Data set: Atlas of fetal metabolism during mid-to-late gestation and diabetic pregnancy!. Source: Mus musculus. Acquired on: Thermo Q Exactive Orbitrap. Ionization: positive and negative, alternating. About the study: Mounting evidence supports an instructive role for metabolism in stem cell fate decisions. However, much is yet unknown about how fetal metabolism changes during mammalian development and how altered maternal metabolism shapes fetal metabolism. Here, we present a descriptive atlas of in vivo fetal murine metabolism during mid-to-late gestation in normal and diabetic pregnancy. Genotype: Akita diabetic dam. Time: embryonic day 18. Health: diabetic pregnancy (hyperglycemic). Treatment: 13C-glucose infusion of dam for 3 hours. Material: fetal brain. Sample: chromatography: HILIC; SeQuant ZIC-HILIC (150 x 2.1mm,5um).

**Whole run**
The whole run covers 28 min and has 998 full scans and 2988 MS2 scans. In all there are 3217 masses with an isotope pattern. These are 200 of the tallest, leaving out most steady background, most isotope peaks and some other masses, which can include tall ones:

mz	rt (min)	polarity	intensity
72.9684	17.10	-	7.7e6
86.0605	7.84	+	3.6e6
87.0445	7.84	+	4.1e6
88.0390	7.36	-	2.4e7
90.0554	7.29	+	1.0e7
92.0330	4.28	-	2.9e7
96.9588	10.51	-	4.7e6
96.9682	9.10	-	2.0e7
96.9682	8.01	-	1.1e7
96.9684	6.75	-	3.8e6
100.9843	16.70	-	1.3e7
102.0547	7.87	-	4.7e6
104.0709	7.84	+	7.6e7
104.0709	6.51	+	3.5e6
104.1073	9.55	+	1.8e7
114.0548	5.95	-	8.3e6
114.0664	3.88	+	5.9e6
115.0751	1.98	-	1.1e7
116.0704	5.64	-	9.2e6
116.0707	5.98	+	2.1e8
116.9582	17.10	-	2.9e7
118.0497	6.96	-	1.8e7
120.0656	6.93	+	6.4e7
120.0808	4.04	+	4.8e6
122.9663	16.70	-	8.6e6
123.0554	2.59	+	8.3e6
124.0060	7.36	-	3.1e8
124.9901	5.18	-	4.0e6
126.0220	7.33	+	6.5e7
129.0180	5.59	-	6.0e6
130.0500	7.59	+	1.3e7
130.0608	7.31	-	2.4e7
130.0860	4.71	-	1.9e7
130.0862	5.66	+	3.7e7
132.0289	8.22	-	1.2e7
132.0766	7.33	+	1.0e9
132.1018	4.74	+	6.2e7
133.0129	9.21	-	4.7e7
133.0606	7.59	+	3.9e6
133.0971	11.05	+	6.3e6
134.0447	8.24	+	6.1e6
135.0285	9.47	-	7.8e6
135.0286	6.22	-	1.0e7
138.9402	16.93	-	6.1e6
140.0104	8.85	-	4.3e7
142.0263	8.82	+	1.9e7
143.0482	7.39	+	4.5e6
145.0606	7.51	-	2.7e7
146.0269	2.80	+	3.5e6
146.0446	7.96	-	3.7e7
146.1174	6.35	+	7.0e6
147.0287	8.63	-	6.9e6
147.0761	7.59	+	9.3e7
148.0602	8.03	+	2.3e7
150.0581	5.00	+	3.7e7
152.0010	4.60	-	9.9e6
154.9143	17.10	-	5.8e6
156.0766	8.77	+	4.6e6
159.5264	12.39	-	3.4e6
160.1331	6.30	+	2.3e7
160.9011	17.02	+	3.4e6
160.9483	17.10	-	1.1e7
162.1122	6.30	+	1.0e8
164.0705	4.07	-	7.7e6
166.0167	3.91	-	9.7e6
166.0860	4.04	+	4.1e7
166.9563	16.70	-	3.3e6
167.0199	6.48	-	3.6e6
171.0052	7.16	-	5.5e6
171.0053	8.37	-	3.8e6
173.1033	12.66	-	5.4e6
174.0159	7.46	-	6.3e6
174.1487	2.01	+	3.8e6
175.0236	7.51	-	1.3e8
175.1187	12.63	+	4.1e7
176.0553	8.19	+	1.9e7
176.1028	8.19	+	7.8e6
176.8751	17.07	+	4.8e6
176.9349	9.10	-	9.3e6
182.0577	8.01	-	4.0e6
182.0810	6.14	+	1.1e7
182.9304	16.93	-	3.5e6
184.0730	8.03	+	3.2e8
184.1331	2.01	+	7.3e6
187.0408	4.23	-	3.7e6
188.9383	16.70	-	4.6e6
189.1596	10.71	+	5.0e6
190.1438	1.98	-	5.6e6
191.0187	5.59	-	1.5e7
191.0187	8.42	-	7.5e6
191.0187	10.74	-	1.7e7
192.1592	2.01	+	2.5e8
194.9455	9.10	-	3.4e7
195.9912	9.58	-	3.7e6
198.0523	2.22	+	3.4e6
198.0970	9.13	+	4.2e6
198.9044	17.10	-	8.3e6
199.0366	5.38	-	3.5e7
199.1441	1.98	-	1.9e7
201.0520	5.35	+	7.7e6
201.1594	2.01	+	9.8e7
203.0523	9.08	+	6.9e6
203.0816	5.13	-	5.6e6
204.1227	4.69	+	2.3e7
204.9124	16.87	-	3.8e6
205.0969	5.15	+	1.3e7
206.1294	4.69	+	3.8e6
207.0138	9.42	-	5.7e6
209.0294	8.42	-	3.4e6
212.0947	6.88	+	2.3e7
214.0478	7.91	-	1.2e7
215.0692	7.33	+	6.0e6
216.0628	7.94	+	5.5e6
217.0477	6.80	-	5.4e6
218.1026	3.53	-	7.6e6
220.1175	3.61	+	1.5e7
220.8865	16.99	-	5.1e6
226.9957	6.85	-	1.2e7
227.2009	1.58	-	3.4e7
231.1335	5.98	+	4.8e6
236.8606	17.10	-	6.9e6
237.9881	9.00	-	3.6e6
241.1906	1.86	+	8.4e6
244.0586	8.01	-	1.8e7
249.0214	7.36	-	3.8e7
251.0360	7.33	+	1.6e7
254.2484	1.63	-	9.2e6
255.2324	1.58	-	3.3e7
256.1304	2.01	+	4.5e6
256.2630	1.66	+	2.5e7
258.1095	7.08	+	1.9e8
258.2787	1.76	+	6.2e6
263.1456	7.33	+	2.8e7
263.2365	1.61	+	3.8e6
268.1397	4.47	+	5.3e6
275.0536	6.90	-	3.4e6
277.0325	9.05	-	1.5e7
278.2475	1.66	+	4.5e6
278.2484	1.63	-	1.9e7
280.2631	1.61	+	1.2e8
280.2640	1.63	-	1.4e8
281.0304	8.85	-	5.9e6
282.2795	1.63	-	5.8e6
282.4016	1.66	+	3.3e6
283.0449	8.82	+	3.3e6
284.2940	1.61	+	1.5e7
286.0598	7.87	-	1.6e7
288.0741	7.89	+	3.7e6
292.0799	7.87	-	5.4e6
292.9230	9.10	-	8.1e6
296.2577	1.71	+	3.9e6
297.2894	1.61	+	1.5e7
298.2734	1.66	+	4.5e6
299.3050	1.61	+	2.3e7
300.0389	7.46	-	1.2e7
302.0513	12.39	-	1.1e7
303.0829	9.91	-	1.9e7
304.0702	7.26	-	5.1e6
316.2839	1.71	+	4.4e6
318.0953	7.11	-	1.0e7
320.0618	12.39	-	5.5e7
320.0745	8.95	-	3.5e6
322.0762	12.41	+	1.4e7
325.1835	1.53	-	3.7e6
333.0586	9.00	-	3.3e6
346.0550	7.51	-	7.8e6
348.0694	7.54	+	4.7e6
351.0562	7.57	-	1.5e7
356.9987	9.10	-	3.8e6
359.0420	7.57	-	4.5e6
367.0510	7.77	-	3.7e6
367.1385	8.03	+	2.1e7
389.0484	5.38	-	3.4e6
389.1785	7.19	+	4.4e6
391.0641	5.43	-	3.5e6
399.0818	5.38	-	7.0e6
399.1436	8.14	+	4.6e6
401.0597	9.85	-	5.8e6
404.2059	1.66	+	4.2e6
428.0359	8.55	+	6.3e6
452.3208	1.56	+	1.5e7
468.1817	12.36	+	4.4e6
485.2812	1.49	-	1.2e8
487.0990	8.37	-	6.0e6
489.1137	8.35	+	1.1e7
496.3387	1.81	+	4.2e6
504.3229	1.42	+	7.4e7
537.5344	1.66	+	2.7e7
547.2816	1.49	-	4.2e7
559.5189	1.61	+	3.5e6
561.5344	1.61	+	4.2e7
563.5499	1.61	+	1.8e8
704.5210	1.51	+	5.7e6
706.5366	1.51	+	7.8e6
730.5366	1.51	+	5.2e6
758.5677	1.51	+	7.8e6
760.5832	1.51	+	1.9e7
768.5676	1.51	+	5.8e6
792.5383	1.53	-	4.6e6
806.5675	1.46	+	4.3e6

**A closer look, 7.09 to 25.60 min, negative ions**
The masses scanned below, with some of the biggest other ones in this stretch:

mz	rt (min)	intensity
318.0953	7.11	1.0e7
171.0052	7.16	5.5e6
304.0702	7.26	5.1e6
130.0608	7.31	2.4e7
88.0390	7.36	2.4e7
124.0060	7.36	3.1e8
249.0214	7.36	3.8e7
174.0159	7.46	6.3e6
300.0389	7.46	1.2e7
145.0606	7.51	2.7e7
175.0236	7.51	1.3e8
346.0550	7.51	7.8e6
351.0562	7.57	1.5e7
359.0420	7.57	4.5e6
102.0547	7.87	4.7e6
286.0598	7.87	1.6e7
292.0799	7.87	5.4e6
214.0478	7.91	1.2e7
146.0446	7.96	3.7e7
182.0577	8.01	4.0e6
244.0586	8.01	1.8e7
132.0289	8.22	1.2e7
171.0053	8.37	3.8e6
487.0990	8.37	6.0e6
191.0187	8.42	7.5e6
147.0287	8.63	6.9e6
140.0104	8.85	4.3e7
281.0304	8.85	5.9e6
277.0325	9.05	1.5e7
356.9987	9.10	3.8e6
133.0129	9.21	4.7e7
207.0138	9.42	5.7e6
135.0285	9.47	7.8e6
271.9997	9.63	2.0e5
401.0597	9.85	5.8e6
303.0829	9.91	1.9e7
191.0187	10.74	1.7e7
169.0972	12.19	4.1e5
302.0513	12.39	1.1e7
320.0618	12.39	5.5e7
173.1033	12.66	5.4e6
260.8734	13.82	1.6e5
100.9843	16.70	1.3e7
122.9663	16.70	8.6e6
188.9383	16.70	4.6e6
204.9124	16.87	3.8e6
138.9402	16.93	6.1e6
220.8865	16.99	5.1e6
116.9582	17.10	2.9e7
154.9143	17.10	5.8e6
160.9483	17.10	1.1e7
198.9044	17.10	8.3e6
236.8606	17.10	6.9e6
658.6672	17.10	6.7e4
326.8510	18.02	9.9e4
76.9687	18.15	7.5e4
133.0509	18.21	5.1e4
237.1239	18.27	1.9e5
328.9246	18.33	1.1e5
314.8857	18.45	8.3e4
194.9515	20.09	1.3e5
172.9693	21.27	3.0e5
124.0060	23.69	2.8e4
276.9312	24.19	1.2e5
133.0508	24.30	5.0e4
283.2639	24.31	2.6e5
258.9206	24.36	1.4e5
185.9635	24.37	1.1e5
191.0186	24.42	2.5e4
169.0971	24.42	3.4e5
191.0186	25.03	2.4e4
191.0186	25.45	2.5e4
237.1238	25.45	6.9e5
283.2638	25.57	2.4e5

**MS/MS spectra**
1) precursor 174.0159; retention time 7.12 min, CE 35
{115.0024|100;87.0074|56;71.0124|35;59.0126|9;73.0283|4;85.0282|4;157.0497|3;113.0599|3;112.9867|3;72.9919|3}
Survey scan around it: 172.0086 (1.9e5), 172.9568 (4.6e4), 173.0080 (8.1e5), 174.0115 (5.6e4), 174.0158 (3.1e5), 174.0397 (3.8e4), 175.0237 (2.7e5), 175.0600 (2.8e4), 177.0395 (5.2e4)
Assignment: Ranked ion formulas (unconfirmed): C4H4N3O5- 0.65. The first would be C4H5N3O5 as [M-H]-. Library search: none.

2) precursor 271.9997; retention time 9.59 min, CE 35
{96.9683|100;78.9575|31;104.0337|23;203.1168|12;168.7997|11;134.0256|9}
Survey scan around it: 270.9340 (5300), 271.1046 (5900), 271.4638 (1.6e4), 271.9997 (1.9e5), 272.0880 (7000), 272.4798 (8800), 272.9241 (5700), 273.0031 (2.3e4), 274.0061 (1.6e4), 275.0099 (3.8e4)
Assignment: Reads as inorganic or metal-containing ion. (p = 0.65)

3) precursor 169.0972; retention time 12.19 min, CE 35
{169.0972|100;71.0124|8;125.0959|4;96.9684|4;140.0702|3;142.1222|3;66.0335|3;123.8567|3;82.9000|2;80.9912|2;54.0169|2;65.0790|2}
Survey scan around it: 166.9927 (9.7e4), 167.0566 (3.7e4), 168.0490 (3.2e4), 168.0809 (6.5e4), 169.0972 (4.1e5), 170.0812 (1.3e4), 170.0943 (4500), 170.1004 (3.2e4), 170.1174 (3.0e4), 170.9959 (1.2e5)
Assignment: Tentative composition C8H13N2O2-. The call may need more than this one scan.

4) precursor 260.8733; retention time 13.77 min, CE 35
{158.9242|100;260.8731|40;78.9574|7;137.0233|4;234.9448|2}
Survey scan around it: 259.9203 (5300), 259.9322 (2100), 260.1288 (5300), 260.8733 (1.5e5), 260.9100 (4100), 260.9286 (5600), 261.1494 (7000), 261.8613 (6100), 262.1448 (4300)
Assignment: Reads as inorganic or metal-containing ion. (p = 0.65)

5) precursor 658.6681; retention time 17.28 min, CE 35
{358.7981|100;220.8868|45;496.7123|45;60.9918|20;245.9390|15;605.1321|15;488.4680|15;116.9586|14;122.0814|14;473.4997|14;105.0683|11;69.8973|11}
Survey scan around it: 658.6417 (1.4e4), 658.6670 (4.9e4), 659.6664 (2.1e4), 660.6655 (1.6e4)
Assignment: Reads as inorganic or metal-containing ion. (p = 0.80)

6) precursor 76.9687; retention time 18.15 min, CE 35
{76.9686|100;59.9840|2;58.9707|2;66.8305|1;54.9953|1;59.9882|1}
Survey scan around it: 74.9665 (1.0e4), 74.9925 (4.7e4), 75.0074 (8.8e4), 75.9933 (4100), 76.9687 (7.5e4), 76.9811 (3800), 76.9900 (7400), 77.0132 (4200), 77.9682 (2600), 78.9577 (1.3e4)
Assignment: Reads as inorganic or metal-containing ion. (p = 0.80)

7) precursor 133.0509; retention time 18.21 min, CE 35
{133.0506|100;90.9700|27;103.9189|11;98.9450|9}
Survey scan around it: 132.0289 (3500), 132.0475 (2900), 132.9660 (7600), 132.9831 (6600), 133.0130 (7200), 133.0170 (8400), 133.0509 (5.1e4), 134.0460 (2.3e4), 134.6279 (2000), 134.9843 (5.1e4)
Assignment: Tentative composition C5H9O4-. This scan alone may not settle the call.

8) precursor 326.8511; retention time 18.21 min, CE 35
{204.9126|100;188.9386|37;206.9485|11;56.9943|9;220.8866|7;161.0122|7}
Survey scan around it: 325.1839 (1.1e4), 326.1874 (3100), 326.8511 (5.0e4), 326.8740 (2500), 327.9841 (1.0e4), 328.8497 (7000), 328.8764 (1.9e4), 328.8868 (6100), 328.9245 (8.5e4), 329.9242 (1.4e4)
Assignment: Reads as inorganic or metal-containing ion. (p = 0.80)

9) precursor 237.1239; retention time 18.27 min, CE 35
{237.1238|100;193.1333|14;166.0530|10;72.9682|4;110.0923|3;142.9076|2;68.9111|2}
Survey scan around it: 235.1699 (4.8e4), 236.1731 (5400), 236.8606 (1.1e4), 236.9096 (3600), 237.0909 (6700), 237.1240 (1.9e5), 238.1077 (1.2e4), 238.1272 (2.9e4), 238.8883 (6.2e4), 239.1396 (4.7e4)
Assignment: Tentative composition C12H17N2O3-. This scan alone may not settle the call.

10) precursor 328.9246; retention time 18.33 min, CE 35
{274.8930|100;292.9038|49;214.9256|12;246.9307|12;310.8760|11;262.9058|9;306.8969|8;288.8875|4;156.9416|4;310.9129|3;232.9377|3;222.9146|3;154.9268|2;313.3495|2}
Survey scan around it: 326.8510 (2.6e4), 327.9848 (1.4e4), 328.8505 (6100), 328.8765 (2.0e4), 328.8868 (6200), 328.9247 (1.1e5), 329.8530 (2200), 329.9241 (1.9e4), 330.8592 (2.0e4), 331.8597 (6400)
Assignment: Reads as inorganic or metal-containing ion. (p = 0.80)

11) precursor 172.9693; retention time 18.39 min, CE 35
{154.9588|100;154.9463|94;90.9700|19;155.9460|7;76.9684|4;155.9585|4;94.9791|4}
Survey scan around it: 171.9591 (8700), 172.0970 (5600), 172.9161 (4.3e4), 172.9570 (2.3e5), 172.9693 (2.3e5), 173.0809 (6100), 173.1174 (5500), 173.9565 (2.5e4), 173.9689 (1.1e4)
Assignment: Reads as inorganic or metal-containing ion. (p = 0.80) The spectrum may be mixed.

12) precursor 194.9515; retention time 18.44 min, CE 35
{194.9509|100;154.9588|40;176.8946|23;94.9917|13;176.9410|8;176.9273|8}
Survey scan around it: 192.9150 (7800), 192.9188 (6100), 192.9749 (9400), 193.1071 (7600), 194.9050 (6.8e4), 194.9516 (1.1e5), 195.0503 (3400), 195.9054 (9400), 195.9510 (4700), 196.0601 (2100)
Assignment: Reads as inorganic or metal-containing ion. (p = 0.80)

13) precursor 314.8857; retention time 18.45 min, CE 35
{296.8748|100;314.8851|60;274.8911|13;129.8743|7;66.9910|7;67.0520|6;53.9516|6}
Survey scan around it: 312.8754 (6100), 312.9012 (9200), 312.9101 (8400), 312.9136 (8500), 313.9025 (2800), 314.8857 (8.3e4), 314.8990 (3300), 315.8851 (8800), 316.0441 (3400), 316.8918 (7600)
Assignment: Reads as inorganic or metal-containing ion. (p = 0.65)

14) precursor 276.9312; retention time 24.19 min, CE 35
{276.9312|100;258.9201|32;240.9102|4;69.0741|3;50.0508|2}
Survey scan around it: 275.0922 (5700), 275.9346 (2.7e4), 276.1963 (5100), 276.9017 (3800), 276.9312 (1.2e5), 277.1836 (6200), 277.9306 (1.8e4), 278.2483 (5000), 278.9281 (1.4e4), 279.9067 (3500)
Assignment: Reads as inorganic or metal-containing ion. (p = 0.65)

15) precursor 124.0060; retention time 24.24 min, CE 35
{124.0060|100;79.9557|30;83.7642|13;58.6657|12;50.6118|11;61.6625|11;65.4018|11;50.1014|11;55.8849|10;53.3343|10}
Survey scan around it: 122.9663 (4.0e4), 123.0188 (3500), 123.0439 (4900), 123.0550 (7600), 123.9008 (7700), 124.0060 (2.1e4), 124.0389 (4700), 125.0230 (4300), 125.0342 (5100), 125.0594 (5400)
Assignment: Reads as inorganic or metal-containing ion. This scan alone may not settle the call. (p = 0.78)

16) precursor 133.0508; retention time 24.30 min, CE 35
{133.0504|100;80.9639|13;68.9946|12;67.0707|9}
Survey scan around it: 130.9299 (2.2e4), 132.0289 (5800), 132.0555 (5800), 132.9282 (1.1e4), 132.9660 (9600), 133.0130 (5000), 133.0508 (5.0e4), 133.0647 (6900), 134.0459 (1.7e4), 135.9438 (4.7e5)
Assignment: Tentative composition C5H9O4-.

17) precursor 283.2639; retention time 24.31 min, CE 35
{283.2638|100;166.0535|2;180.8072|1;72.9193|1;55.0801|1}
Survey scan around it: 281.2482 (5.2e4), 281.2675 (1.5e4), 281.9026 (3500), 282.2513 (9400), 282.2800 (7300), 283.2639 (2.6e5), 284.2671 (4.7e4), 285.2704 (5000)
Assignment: Composition C18H35O2-; not identified further.

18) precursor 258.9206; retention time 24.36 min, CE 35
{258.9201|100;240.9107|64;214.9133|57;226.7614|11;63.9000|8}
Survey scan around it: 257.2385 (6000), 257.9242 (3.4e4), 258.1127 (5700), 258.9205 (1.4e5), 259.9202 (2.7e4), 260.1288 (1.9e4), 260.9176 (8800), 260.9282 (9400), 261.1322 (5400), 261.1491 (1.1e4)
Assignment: Reads as inorganic or metal-containing ion. (p = 0.65)

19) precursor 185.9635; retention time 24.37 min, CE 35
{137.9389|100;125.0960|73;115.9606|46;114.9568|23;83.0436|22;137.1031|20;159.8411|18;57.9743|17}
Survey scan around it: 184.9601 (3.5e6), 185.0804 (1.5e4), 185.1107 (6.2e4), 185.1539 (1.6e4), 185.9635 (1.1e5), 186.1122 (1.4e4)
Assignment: Reads as inorganic or metal-containing ion. (p = 0.80)

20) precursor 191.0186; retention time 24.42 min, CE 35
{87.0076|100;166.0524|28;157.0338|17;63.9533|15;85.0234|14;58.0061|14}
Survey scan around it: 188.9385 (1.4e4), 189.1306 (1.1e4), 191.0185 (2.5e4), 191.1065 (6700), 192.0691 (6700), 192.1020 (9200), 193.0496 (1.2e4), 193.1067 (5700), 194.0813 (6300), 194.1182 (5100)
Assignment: Composition C6H7O7-; not identified further. This scan alone may not settle the call.

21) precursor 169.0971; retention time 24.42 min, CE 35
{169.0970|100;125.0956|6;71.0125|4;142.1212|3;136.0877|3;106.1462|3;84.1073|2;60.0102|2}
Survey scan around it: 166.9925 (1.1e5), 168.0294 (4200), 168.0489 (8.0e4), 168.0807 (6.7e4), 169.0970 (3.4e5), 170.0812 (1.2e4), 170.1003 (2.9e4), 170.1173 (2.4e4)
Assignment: Composition C8H13N2O2-; not identified further. This scan alone may not settle the call.

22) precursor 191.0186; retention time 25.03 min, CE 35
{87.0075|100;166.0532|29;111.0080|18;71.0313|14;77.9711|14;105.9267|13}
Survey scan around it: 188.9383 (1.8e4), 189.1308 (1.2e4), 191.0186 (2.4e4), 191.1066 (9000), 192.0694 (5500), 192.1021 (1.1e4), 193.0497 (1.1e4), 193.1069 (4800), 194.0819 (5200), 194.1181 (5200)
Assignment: Composition C6H7O7-; not identified further. This scan alone may not settle the call.

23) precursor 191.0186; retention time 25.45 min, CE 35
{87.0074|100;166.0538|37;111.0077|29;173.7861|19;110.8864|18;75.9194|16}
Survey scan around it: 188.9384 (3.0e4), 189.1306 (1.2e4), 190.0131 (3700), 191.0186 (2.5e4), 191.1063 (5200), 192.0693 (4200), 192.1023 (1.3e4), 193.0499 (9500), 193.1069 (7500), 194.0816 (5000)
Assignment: Composition C6H7O7-; not identified further. This scan alone may not settle the call.

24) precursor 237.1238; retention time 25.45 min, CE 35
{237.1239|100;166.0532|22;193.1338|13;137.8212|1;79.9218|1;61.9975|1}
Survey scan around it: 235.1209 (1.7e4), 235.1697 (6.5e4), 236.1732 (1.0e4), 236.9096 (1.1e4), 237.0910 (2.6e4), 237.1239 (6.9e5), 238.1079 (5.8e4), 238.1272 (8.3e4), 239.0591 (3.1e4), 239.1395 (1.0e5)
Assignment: Neutral losses: CO2 to 193.1338. Tentative composition C12H17N2O3-. This scan alone may not settle the call.

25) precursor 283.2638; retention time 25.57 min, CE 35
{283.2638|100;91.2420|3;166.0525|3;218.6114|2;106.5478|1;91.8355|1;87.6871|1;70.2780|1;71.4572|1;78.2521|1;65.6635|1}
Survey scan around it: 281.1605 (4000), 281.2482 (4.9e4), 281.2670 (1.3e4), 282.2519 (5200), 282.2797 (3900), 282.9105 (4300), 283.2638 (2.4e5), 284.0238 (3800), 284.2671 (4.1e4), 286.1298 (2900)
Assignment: Composition C18H35O2-; not identified further. This scan alone may not settle the call.

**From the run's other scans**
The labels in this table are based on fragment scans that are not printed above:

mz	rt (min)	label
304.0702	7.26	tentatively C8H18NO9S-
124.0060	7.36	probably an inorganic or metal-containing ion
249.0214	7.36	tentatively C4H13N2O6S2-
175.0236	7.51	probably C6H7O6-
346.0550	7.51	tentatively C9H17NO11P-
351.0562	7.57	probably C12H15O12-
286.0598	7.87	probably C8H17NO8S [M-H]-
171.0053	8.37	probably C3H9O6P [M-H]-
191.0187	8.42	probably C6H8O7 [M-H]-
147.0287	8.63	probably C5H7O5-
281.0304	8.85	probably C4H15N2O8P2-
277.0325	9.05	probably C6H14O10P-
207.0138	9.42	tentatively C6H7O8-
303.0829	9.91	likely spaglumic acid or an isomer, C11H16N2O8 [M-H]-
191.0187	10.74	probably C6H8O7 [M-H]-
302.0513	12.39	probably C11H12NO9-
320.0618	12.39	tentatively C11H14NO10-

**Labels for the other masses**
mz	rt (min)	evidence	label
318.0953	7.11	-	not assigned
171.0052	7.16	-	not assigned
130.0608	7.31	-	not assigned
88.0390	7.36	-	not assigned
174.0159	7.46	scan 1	not assigned
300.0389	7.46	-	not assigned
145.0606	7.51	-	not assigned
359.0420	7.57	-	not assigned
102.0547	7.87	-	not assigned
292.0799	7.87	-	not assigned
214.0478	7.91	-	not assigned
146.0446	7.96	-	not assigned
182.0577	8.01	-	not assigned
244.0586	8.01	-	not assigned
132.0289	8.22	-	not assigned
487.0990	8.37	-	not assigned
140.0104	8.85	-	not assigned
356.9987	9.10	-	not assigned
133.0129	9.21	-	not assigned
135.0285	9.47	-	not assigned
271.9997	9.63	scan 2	probably an inorganic or metal-containing ion
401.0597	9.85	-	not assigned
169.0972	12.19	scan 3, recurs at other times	tentatively C8H13N2O2- (perhaps background, or a peak's tail)
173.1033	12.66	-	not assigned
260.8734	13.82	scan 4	probably an inorganic or metal-containing ion
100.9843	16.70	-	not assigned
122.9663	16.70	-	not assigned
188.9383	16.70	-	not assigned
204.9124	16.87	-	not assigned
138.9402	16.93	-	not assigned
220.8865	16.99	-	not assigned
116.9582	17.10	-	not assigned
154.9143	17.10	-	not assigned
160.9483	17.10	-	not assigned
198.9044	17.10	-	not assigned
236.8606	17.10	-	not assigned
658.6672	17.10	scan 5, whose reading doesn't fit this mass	not assigned
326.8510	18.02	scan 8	probably an inorganic or metal-containing ion
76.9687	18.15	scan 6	probably an inorganic or metal-containing ion
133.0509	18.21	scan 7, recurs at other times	tentatively C5H9O4- (perhaps background, or a peak's tail)
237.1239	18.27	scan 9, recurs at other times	tentatively C12H17N2O3- (perhaps background, or a peak's tail)
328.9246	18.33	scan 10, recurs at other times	probably an inorganic or metal-containing ion (perhaps background, or a peak's tail)
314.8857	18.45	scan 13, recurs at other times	probably an inorganic or metal-containing ion (perhaps background, or a peak's tail)
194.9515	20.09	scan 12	probably an inorganic or metal-containing ion
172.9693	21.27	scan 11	probably an inorganic or metal-containing ion
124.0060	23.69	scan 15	probably an inorganic or metal-containing ion
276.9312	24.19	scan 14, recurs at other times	probably an inorganic or metal-containing ion (perhaps background, or a peak's tail)
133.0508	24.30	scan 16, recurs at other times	tentatively C5H9O4- (perhaps background, or a peak's tail)
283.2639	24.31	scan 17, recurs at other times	probably C18H35O2- (perhaps background, or a peak's tail)
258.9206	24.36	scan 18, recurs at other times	probably an inorganic or metal-containing ion (perhaps background, or a peak's tail)
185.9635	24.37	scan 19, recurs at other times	probably an inorganic or metal-containing ion (perhaps background, or a peak's tail)
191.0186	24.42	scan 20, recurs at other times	probably C6H7O7- (perhaps background, or a peak's tail)
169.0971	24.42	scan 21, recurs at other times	probably C8H13N2O2- (perhaps background, or a peak's tail)
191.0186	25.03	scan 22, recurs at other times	probably C6H7O7- (perhaps background, or a peak's tail)
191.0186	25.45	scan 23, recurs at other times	probably C6H7O7- (perhaps background, or a peak's tail)
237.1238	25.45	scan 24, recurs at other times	tentatively C12H17N2O3- (perhaps background, or a peak's tail)
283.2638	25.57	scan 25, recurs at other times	probably C18H35O2- (perhaps background, or a peak's tail)